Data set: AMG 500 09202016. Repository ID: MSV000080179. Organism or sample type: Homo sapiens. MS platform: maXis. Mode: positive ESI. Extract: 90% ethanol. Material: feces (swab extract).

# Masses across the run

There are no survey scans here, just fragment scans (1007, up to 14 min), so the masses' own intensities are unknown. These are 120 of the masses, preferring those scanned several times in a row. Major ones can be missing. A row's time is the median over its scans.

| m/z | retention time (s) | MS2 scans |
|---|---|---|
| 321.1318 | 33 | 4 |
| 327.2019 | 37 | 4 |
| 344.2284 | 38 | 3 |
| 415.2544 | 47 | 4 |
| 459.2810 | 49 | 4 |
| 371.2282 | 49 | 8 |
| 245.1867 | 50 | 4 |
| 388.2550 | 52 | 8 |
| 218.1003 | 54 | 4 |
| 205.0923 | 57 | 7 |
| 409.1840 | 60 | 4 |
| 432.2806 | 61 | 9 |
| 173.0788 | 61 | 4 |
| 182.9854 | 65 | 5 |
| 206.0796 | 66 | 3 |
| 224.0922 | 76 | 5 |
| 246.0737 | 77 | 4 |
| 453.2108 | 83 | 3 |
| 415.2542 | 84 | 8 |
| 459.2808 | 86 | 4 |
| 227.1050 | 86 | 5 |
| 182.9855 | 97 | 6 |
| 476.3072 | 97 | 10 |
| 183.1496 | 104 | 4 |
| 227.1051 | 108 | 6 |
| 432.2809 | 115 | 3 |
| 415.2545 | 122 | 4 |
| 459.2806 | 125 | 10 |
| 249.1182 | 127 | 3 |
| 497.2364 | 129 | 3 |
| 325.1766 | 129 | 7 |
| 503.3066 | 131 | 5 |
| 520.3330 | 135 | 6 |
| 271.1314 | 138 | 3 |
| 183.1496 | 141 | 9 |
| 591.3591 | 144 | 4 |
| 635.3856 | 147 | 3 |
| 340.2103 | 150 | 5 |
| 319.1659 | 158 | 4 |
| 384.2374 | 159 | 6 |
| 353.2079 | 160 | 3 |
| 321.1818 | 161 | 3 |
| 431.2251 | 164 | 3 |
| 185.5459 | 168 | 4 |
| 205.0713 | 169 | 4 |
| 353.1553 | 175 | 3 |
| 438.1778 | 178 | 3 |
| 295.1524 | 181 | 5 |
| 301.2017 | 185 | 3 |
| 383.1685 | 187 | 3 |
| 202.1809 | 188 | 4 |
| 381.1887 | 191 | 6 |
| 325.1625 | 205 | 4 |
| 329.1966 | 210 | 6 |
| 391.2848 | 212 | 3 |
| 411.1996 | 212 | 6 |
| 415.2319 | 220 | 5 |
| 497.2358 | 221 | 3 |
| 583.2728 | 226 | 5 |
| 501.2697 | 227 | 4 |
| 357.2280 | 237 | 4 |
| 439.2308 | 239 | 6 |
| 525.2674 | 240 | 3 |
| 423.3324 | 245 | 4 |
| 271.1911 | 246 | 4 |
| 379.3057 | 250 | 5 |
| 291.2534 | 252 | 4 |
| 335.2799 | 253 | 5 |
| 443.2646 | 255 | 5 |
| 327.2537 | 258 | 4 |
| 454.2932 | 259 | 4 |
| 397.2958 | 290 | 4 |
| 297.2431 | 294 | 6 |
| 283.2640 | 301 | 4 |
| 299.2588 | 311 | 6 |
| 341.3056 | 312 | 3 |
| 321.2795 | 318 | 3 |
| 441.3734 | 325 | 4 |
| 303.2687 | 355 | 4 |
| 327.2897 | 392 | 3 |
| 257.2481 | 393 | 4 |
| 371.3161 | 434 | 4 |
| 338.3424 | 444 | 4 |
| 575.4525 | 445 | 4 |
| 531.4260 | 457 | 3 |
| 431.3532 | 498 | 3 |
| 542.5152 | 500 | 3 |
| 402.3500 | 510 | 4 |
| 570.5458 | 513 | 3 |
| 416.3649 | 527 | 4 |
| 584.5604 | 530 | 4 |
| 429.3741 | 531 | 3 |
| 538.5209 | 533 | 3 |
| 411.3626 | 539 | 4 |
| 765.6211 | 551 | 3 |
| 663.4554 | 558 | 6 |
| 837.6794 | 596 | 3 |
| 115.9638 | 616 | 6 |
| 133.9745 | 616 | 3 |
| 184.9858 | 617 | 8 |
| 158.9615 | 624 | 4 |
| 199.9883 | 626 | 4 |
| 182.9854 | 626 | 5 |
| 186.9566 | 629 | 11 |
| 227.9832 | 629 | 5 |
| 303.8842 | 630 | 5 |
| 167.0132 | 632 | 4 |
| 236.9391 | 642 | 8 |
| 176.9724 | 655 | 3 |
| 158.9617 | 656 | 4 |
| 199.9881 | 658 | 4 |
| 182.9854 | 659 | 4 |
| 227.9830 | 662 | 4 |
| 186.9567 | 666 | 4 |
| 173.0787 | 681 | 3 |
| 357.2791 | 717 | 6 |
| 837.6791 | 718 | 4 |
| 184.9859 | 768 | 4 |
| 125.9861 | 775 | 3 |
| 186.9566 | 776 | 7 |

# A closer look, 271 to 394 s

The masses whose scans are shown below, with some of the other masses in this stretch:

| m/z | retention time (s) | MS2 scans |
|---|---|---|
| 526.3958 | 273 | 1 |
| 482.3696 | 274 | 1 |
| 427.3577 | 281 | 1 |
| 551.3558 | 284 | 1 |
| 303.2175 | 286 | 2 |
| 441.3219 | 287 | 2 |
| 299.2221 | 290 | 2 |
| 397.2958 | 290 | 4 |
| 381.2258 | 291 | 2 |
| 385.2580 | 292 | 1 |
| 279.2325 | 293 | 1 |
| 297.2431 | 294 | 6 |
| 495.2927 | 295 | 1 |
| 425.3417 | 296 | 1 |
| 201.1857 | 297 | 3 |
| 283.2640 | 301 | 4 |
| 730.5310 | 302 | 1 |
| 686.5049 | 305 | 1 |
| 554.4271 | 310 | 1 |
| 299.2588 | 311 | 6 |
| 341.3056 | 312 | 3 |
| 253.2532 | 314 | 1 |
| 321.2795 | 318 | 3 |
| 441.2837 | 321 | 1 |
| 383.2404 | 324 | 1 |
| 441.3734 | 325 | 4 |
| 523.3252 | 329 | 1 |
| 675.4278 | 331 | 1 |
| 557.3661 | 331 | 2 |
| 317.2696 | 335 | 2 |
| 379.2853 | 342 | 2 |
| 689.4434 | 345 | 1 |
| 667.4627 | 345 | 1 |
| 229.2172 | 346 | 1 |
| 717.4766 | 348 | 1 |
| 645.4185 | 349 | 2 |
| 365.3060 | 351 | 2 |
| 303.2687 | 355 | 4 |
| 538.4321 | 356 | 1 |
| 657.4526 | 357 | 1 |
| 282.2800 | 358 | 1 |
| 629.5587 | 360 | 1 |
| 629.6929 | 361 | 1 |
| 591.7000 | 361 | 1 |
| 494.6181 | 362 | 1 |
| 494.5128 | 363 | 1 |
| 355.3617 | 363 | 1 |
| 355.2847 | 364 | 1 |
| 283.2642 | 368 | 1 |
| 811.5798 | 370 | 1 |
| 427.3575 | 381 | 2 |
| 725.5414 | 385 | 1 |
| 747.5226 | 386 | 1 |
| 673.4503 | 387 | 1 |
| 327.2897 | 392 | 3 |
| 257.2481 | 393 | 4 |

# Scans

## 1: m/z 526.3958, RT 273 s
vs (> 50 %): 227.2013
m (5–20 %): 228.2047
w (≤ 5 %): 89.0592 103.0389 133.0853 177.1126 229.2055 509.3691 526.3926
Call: [M+NH4]+ of C26H52O9; probably CCCCCCCCCCCC(=O)OCCOCCOCCOCCOCCOCCOCCO or a near isomer. Estimated probability 0.73.
Peak assignments:
- 526.3926 = C26H56NO9+ (precursor)
- 227.2013 = C14H27O2+

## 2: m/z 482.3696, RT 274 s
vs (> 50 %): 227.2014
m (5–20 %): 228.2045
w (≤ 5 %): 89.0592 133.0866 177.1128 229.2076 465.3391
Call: [M+NH4]+ of C24H48O8; probably CCCCCCCCCCCC(=O)OCCOCCOCCOCCOCCOCCO or a near isomer. Estimated probability 0.77.
Peak assignments:
- 227.2014 = C14H27O2+

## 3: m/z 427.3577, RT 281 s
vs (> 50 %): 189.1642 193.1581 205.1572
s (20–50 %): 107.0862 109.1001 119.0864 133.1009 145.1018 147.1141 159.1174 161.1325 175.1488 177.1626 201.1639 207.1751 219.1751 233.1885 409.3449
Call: Ion C29H47O2+, likely [M+H]+ of C29H46O2; structure open. Estimated probability 0.83.
Peak assignments:
- 409.3449 = C29H45O+ (H2O lost)
- 233.1885 = C16H25O+
- 219.1751 = C15H23O+
- 207.1751 = C14H23O+
- 205.1572 = C14H21O+
- 201.1639 = C15H21+
- 193.1581 = C13H21O+
- 189.1642 = C14H21+
- 177.1626 = C13H21+
- 175.1488 = C13H19+
- 161.1325 = C12H17+
- 159.1174 = C12H15+
- 145.1018 = C11H13+
- 133.1009 = C10H13+
- 109.1001 = C8H13+
- 107.0862 = C8H11+

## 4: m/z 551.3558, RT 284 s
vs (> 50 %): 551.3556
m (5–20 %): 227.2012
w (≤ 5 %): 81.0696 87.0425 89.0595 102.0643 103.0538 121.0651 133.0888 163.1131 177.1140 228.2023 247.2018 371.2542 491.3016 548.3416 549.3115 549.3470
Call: Tentative composition C31H51O8+. This scan alone may not settle the call. Estimated probability 0.71.
Peak assignments:
- 551.3556 = C31H51O8+ (precursor)
- 491.3016 = C28H43O7+ (C3H8O lost)
- 227.2012 = C14H27O2+
- 121.0651 = C8H9O+
- 103.0538 = C8H7+
- 81.0696 = C6H9+

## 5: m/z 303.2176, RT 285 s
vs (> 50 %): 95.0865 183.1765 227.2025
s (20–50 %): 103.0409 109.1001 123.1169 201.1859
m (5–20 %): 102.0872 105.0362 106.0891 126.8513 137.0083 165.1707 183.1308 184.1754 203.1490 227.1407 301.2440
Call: The ion is C16H31O5+. This scan alone may not settle the call.

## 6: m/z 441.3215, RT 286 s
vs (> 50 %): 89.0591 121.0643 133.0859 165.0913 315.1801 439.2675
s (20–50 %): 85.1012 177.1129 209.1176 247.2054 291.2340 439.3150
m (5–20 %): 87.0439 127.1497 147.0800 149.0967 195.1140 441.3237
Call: Ion C25H45O6+, likely [M+H]+ of C25H44O6; structure open. Estimated probability 0.93.
Peak assignments:
- 441.3237 = C25H45O6+ (precursor)
- 315.1801 = C16H27O6+
- 247.2054 = C17H27O+
- 209.1176 = C12H17O3+
- 165.0913 = C10H13O2+
- 149.0967 = C10H13O+
- 147.0800 = C10H11O+
- 121.0643 = C8H9O+
- 87.0439 = C4H7O2+
- 85.1012 = C6H13+
Ranked candidates for C25H44O6 [M+H]+:
- CCCCCCC(C)(C)c1ccc(OCCOCCOCCOCCOCCO)cc1: 0.23
- CCCCCCCCCc1ccc(OCCOCCOCCOCCOCCO)cc1: 0.22
- something else: 0.55

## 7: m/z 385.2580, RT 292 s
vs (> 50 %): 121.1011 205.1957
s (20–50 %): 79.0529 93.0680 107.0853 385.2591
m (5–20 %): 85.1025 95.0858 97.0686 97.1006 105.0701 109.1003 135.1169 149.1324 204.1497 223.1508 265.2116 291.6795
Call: Ion C21H37O6+, likely [M+H]+ of C21H36O6; structure open. Estimated probability 0.80.
Peak assignments:
- 385.2591 = C21H37O6+ (precursor)
- 205.1957 = C15H25+
- 149.1324 = C11H17+
- 135.1169 = C10H15+
- 121.1011 = C9H13+
- 109.1003 = C8H13+
- 107.0853 = C8H11+
- 105.0701 = C8H9+
- 97.1006 = C7H13+
- 95.0858 = C7H11+

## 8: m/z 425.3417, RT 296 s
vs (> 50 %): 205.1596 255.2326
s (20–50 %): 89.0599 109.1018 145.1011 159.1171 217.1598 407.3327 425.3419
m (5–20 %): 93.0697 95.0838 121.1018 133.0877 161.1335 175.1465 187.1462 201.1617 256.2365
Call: The ion is C29H45O2+. Estimated probability 1.00.
Peak assignments:
- 425.3419 = C29H45O2+ (precursor)
- 407.3327 = C29H43O+ (H2O lost)
- 255.2326 = C16H31O2+
- 205.1596 = C14H21O+
- 159.1171 = C12H15+
- 145.1011 = C11H13+
- 121.1018 = C9H13+
- 109.1018 = C8H13+
- 93.0697 = C7H9+

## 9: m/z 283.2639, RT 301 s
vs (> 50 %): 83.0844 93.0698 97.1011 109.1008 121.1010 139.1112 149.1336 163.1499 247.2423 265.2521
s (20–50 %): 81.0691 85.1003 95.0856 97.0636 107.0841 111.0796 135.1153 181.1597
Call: The ion is C18H35O2+. Estimated probability 1.00.
Peak assignments:
- 265.2521 = C18H33O+ (H2O lost)
- 247.2423 = C18H31+ (2 H2O lost)
- 139.1112 = C9H15O+
- 121.1010 = C9H13+
- 111.0796 = C7H11O+
- 109.1008 = C8H13+
- 97.1011 = C7H13+
- 97.0636 = C6H9O+
- 95.0856 = C7H11+
- 93.0698 = C7H9+
- 85.1003 = C6H13+
- 83.0844 = C6H11+
- 81.0691 = C6H9+

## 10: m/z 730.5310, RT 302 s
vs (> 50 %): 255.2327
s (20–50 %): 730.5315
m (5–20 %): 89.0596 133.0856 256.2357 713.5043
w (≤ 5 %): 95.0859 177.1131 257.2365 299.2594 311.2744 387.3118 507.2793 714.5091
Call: [M+NH4]+ of C36H72O13; probably CCCCCCCCCCCCCC(=O)OCCOCCOCCOCCOCCOCCOCCOCCOCCOCCOCCO or a near isomer. Estimated probability 0.73.
Peak assignments:
- 730.5315 = C36H76NO13+ (precursor)
- 713.5043 = C36H73O13+ (NH3 lost)
- 255.2327 = C16H31O2+
- 133.0856 = C6H13O3+
- 89.0596 = C4H9O2+

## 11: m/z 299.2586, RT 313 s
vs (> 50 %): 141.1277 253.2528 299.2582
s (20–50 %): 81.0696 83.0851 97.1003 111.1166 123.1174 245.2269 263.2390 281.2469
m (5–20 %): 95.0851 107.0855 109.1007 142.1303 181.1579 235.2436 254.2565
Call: The ion is C18H35O3+. Estimated probability 1.00. Class: Fatty Acyls.
Peak assignments:
- 299.2582 = C18H35O3+ (precursor)
- 281.2469 = C18H33O2+ (H2O lost)
- 253.2528 = C17H33O+ (CH2O2 lost)
- 245.2269 = C18H29+ (3 H2O lost)
- 181.1579 = C12H21O+
- 141.1277 = C9H17O+
- 123.1174 = C9H15+
- 111.1166 = C8H15+
- 109.1007 = C8H13+
- 107.0855 = C8H11+
- 97.1003 = C7H13+
- 95.0851 = C7H11+
- 83.0851 = C6H11+
- 81.0696 = C6H9+

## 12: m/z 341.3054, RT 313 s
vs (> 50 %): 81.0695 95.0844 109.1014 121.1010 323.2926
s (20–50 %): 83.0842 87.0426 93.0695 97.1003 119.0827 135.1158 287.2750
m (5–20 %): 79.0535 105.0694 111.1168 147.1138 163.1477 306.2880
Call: Ion C21H41O3+, likely [M+H]+ of C21H40O3; structure open. Estimated probability 0.88.
Peak assignments:
- 323.2926 = C21H39O2+ (H2O lost)
- 163.1477 = C12H19+
- 135.1158 = C10H15+
- 121.1010 = C9H13+
- 111.1168 = C8H15+
- 109.1014 = C8H13+
- 105.0694 = C8H9+
- 97.1003 = C7H13+
- 95.0844 = C7H11+
- 93.0695 = C7H9+
- 81.0695 = C6H9+
- 79.0535 = C6H7+

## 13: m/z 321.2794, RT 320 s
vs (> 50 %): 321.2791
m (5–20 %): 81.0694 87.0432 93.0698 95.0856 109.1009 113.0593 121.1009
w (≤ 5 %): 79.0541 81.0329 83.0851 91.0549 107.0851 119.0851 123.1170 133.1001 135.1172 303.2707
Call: The ion is C21H37O2+. Estimated probability 1.00.
Peak assignments:
- 321.2791 = C21H37O2+ (precursor)
- 135.1172 = C10H15+
- 133.1001 = C10H13+
- 123.1170 = C9H15+
- 121.1009 = C9H13+
- 119.0851 = C9H11+
- 113.0593 = C6H9O2+
- 109.1009 = C8H13+
- 107.0851 = C8H11+
- 95.0856 = C7H11+
- 93.0698 = C7H9+
- 91.0549 = C7H7+
- 87.0432 = C4H7O2+
- 83.0851 = C6H11+
- 81.0694 = C6H9+
- 81.0329 = C5H5O+
- 79.0541 = C6H7+

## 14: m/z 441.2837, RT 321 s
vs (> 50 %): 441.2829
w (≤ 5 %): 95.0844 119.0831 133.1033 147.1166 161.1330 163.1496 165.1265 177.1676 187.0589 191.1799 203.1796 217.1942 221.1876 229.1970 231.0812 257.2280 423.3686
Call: By mass alone: 161.1330 C12H17+, 147.1166 C11H15+.

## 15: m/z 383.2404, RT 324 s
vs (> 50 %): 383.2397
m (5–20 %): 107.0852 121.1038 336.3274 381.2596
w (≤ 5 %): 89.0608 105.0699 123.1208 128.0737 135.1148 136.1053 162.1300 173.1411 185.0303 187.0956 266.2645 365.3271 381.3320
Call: The ion is C19H36NaO6+. Another ion of the same compound would help confirm this.

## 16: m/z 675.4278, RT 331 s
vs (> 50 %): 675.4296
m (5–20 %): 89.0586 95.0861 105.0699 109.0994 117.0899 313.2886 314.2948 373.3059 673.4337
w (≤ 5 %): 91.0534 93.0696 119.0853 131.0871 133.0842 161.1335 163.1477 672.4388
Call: By mass alone: 163.1477 C12H19+, 119.0853 C9H11+, 105.0699 C8H9+, 95.0861 C7H11+, 93.0696 C7H9+, 91.0534 C7H7+, 89.0586 C4H9O2+.

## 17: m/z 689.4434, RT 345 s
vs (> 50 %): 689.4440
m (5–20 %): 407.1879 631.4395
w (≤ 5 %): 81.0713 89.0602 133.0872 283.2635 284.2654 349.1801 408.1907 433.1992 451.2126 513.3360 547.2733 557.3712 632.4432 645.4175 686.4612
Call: [M+Na]+ of C34H66O12; probably CCCCCCCCCCCCCCCC(=O)OCCOCCOCCOCCOCCOCCOCCOCCOCC(=O)O or a near isomer. Estimated probability 0.71.
Peak assignments:
- 689.4440 = C34H66NaO12+ (precursor)
- 547.2733 = C24H44NaO12+
- 513.3360 = C26H50NaO8+
- 451.2126 = C18H36NaO11+
- 349.1801 = C23H25O3+
- 283.2635 = C18H35O2+
- 89.0602 = C4H9O2+

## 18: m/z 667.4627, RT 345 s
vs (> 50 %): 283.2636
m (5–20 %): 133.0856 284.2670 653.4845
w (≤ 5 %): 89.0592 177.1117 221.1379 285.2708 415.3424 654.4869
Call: Appears at about the same time as scan 17, and the two masses fit one molecule, C34H66O12, as [M+Na]+ there and [M+H]+ here. [M+H]+ of C34H66O12; a weak lead is CCCCCCCCCCCCCCCC(=O)OCCOCCOCCOCCOCCOCCOCCOCCOCC(=O)O or something close to it. Estimated probability 0.52.
Peak assignments:
- 283.2636 = C18H35O2+
- 133.0856 = C6H13O3+
- 89.0592 = C4H9O2+

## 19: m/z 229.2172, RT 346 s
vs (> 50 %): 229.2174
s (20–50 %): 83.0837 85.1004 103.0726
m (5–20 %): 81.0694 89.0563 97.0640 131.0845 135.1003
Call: Ion C14H29O2+, likely [M+H]+ of C14H28O2; structure open.

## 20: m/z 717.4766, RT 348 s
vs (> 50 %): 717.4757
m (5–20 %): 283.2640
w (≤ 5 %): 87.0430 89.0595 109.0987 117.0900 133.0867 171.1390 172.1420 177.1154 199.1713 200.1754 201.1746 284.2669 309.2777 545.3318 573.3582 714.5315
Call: By mass alone: 89.0595 C4H9O2+, 87.0430 C4H7O2+.

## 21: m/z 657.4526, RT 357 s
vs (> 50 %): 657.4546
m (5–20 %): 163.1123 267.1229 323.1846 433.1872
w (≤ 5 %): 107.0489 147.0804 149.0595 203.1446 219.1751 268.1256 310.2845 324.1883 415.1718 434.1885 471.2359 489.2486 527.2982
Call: Ion C34H66NaO10+, likely [M+Na]+ of C34H66O10; structure open. Another ion of the same compound would help confirm this. Estimated probability 0.77.
Peak assignments:
- 657.4546 = C34H66NaO10+ (precursor)
- 323.1846 = C18H27O5+
- 267.1229 = C14H19O5+
- 219.1751 = C15H23O+
- 163.1123 = C11H15O+
- 149.0595 = C9H9O2+
- 147.0804 = C10H11O+
- 107.0489 = C7H7O+

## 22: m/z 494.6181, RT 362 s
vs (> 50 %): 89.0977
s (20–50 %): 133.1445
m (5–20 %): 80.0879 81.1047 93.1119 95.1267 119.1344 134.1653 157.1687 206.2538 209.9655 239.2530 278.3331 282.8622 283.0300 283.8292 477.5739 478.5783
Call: By mass alone: 157.1687 C9H21N2+, 133.1445 C5H17N4+.

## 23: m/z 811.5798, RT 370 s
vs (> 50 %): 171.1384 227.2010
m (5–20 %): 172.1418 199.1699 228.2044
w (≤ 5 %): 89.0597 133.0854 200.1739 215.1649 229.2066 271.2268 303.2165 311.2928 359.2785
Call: [M+H]+ of C42H82O14; a weak lead is CCCCCCCCCCCC(=O)OCCOCCOCCOCCOCCOCCOCCOCCOCCOCCOCCOC(=O)CCCCCCC or something close to it. Estimated probability 0.52.
Peak assignments:
- 227.2010 = C14H27O2+
- 199.1699 = C12H23O2+
- 171.1384 = C10H19O2+
Ranked candidates for C42H82O14 [M+H]+:
- CCCCCCCCCCCC(=O)OCCOCCOCCOCCOCCOCCOCCOCCOCCOCCOCCOC(=O)CCCCCCC: 0.42
- CCCCCCCCCCCC(=O)OCCOCCOCCOCCOCCOCCOCCOCCOCCOCCOCCOC(=O)C(CC)CCCC: 0.08
- something else: 0.50

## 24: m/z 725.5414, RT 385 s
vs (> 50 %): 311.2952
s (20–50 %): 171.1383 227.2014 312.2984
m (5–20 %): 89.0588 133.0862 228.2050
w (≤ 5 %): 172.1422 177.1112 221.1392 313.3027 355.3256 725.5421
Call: [M+H]+ of C38H76O12; a weak lead is CCCCCCCCCCCCCCCCCC(=O)OCCOCCOCCOCCOCCOCCOCCOCCOCCOCCO or something close to it. Estimated probability 0.66.
Peak assignments:
- 725.5421 = C38H77O12+ (precursor)
- 311.2952 = C20H39O2+
- 227.2014 = C14H27O2+
- 171.1383 = C10H19O2+
- 133.0862 = C6H13O3+
- 89.0588 = C4H9O2+

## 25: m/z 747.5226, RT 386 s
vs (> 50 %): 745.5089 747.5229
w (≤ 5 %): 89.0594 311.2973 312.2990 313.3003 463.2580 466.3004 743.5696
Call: Appears at about the same time as scan 24, and together they fit one molecule, C38H76O12, as [M+H]+ there and [M+Na]+ here. That would make the ion C38H76NaO12+.

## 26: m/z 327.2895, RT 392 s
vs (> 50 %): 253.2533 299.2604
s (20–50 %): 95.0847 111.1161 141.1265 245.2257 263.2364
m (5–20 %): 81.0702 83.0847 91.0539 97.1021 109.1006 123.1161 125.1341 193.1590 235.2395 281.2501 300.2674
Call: Ion C20H39O3+, likely [M+H]+ of C20H38O3; structure open. Estimated probability 0.96.
Peak assignments:
- 263.2364 = C18H31O+
- 253.2533 = C17H33O+ (C3H6O2 lost)
- 245.2257 = C18H29+
- 141.1265 = C9H17O+
- 123.1161 = C9H15+
- 111.1161 = C8H15+
- 109.1006 = C8H13+
- 95.0847 = C7H11+
- 91.0539 = C7H7+
- 83.0847 = C6H11+
- 81.0702 = C6H9+
Ranked candidates for C20H38O3 [M+H]+:
- ethyl 10-oxooctadecanoate, CCCCCCCCC(=O)CCCCCCCCC(=O)OCC: 0.25
- something else: 0.75

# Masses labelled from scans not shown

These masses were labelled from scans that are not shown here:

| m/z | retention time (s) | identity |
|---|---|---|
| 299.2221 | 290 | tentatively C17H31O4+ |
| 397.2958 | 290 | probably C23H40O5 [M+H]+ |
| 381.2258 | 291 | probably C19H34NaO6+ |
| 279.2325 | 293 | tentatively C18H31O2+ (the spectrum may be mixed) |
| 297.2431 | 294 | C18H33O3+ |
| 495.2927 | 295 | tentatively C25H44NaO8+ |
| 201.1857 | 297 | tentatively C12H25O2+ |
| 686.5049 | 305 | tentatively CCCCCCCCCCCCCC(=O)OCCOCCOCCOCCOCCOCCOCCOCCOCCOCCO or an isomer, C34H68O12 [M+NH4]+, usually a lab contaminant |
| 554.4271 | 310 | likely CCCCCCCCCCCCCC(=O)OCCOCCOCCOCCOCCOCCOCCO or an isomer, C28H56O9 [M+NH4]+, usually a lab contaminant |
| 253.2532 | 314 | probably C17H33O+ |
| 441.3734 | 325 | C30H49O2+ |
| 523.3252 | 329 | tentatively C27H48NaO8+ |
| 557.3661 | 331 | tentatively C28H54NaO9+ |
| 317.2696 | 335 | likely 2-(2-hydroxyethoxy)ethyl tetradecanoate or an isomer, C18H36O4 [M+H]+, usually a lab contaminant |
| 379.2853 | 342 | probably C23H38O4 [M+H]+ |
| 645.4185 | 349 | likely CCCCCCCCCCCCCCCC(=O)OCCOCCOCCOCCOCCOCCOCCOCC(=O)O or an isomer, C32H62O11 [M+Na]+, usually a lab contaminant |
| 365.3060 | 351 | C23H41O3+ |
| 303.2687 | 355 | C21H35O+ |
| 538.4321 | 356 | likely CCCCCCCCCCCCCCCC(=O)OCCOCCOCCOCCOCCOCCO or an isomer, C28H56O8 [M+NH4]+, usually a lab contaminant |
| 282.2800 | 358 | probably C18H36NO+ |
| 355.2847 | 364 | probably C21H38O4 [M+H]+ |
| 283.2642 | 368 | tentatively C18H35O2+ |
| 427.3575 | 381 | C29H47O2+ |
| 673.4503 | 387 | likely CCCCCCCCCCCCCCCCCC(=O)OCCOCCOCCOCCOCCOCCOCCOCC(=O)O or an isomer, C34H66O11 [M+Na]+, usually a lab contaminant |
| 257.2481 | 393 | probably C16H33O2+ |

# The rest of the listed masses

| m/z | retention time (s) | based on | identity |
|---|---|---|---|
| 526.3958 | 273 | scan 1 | likely CCCCCCCCCCCC(=O)OCCOCCOCCOCCOCCOCCOCCO or an isomer, C26H52O9 [M+NH4]+, usually a lab contaminant |
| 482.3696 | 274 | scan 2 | likely CCCCCCCCCCCC(=O)OCCOCCOCCOCCOCCOCCO or an isomer, C24H48O8 [M+NH4]+, usually a lab contaminant |
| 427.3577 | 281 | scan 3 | probably C29H46O2 [M+H]+ |
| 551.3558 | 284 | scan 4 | tentatively C31H51O8+ |
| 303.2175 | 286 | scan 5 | probably C16H31O5+ |
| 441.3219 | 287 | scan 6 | probably C25H44O6 [M+H]+ |
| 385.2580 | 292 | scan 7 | probably C21H36O6 [M+H]+ |
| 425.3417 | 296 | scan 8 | C29H45O2+ |
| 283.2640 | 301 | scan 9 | C18H35O2+ |
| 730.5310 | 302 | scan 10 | likely CCCCCCCCCCCCCC(=O)OCCOCCOCCOCCOCCOCCOCCOCCOCCOCCOCCO or an isomer, C36H72O13 [M+NH4]+, usually a lab contaminant |
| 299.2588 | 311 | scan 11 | C18H35O3+ |
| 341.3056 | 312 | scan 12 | probably C21H40O3 [M+H]+ |
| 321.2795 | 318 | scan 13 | C21H37O2+ |
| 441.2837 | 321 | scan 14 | unlabelled |
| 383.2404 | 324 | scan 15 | probably C19H36NaO6+ |
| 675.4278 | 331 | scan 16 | unlabelled |
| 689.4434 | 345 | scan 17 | likely CCCCCCCCCCCCCCCC(=O)OCCOCCOCCOCCOCCOCCOCCOCCOCC(=O)O or an isomer, C34H66O12 [M+Na]+, usually a lab contaminant |
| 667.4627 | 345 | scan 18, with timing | probably [M+H]+ of the molecule that gives 689.4434 (C34H66O12), usually a lab contaminant |
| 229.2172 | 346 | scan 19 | probably C14H28O2 [M+H]+ |
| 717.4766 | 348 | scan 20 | unlabelled |
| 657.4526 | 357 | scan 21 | probably C34H66O10 [M+Na]+ |
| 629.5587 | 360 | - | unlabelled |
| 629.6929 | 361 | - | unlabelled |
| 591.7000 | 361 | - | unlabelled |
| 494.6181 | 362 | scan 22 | unlabelled |
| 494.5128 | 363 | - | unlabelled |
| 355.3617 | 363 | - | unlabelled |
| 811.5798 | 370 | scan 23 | tentatively CCCCCCCCCCCC(=O)OCCOCCOCCOCCOCCOCCOCCOCCOCCOCCOCCOC(=O)CCCCCCC or an isomer, C42H82O14 [M+H]+, usually a lab contaminant |
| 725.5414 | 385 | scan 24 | tentatively CCCCCCCCCCCCCCCCCC(=O)OCCOCCOCCOCCOCCOCCOCCOCCOCCOCCO or an isomer, C38H76O12 [M+H]+, usually a lab contaminant |
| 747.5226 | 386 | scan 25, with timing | probably [M+Na]+ of the molecule that gives 725.5414 (C38H76O12), usually a lab contaminant |
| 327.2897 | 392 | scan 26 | probably C20H38O3 [M+H]+ |

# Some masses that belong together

- At 345 s, 2 masses probably come from one molecule, likely CCCCCCCCCCCCCCCC(=O)OCCOCCOCCOCCOCCOCCOCCOCCOCC(=O)O or an isomer (C34H66O12), usually a lab contaminant: 689.4434 [M+Na]+ and 667.4627 [M+H]+.
- At 385 s, 2 masses probably come from one molecule, tentatively CCCCCCCCCCCCCCCCCC(=O)OCCOCCOCCOCCOCCOCCOCCOCCOCCOCCO or an isomer (C38H76O12), usually a lab contaminant: 725.5414 [M+H]+ and 747.5226 [M+Na]+.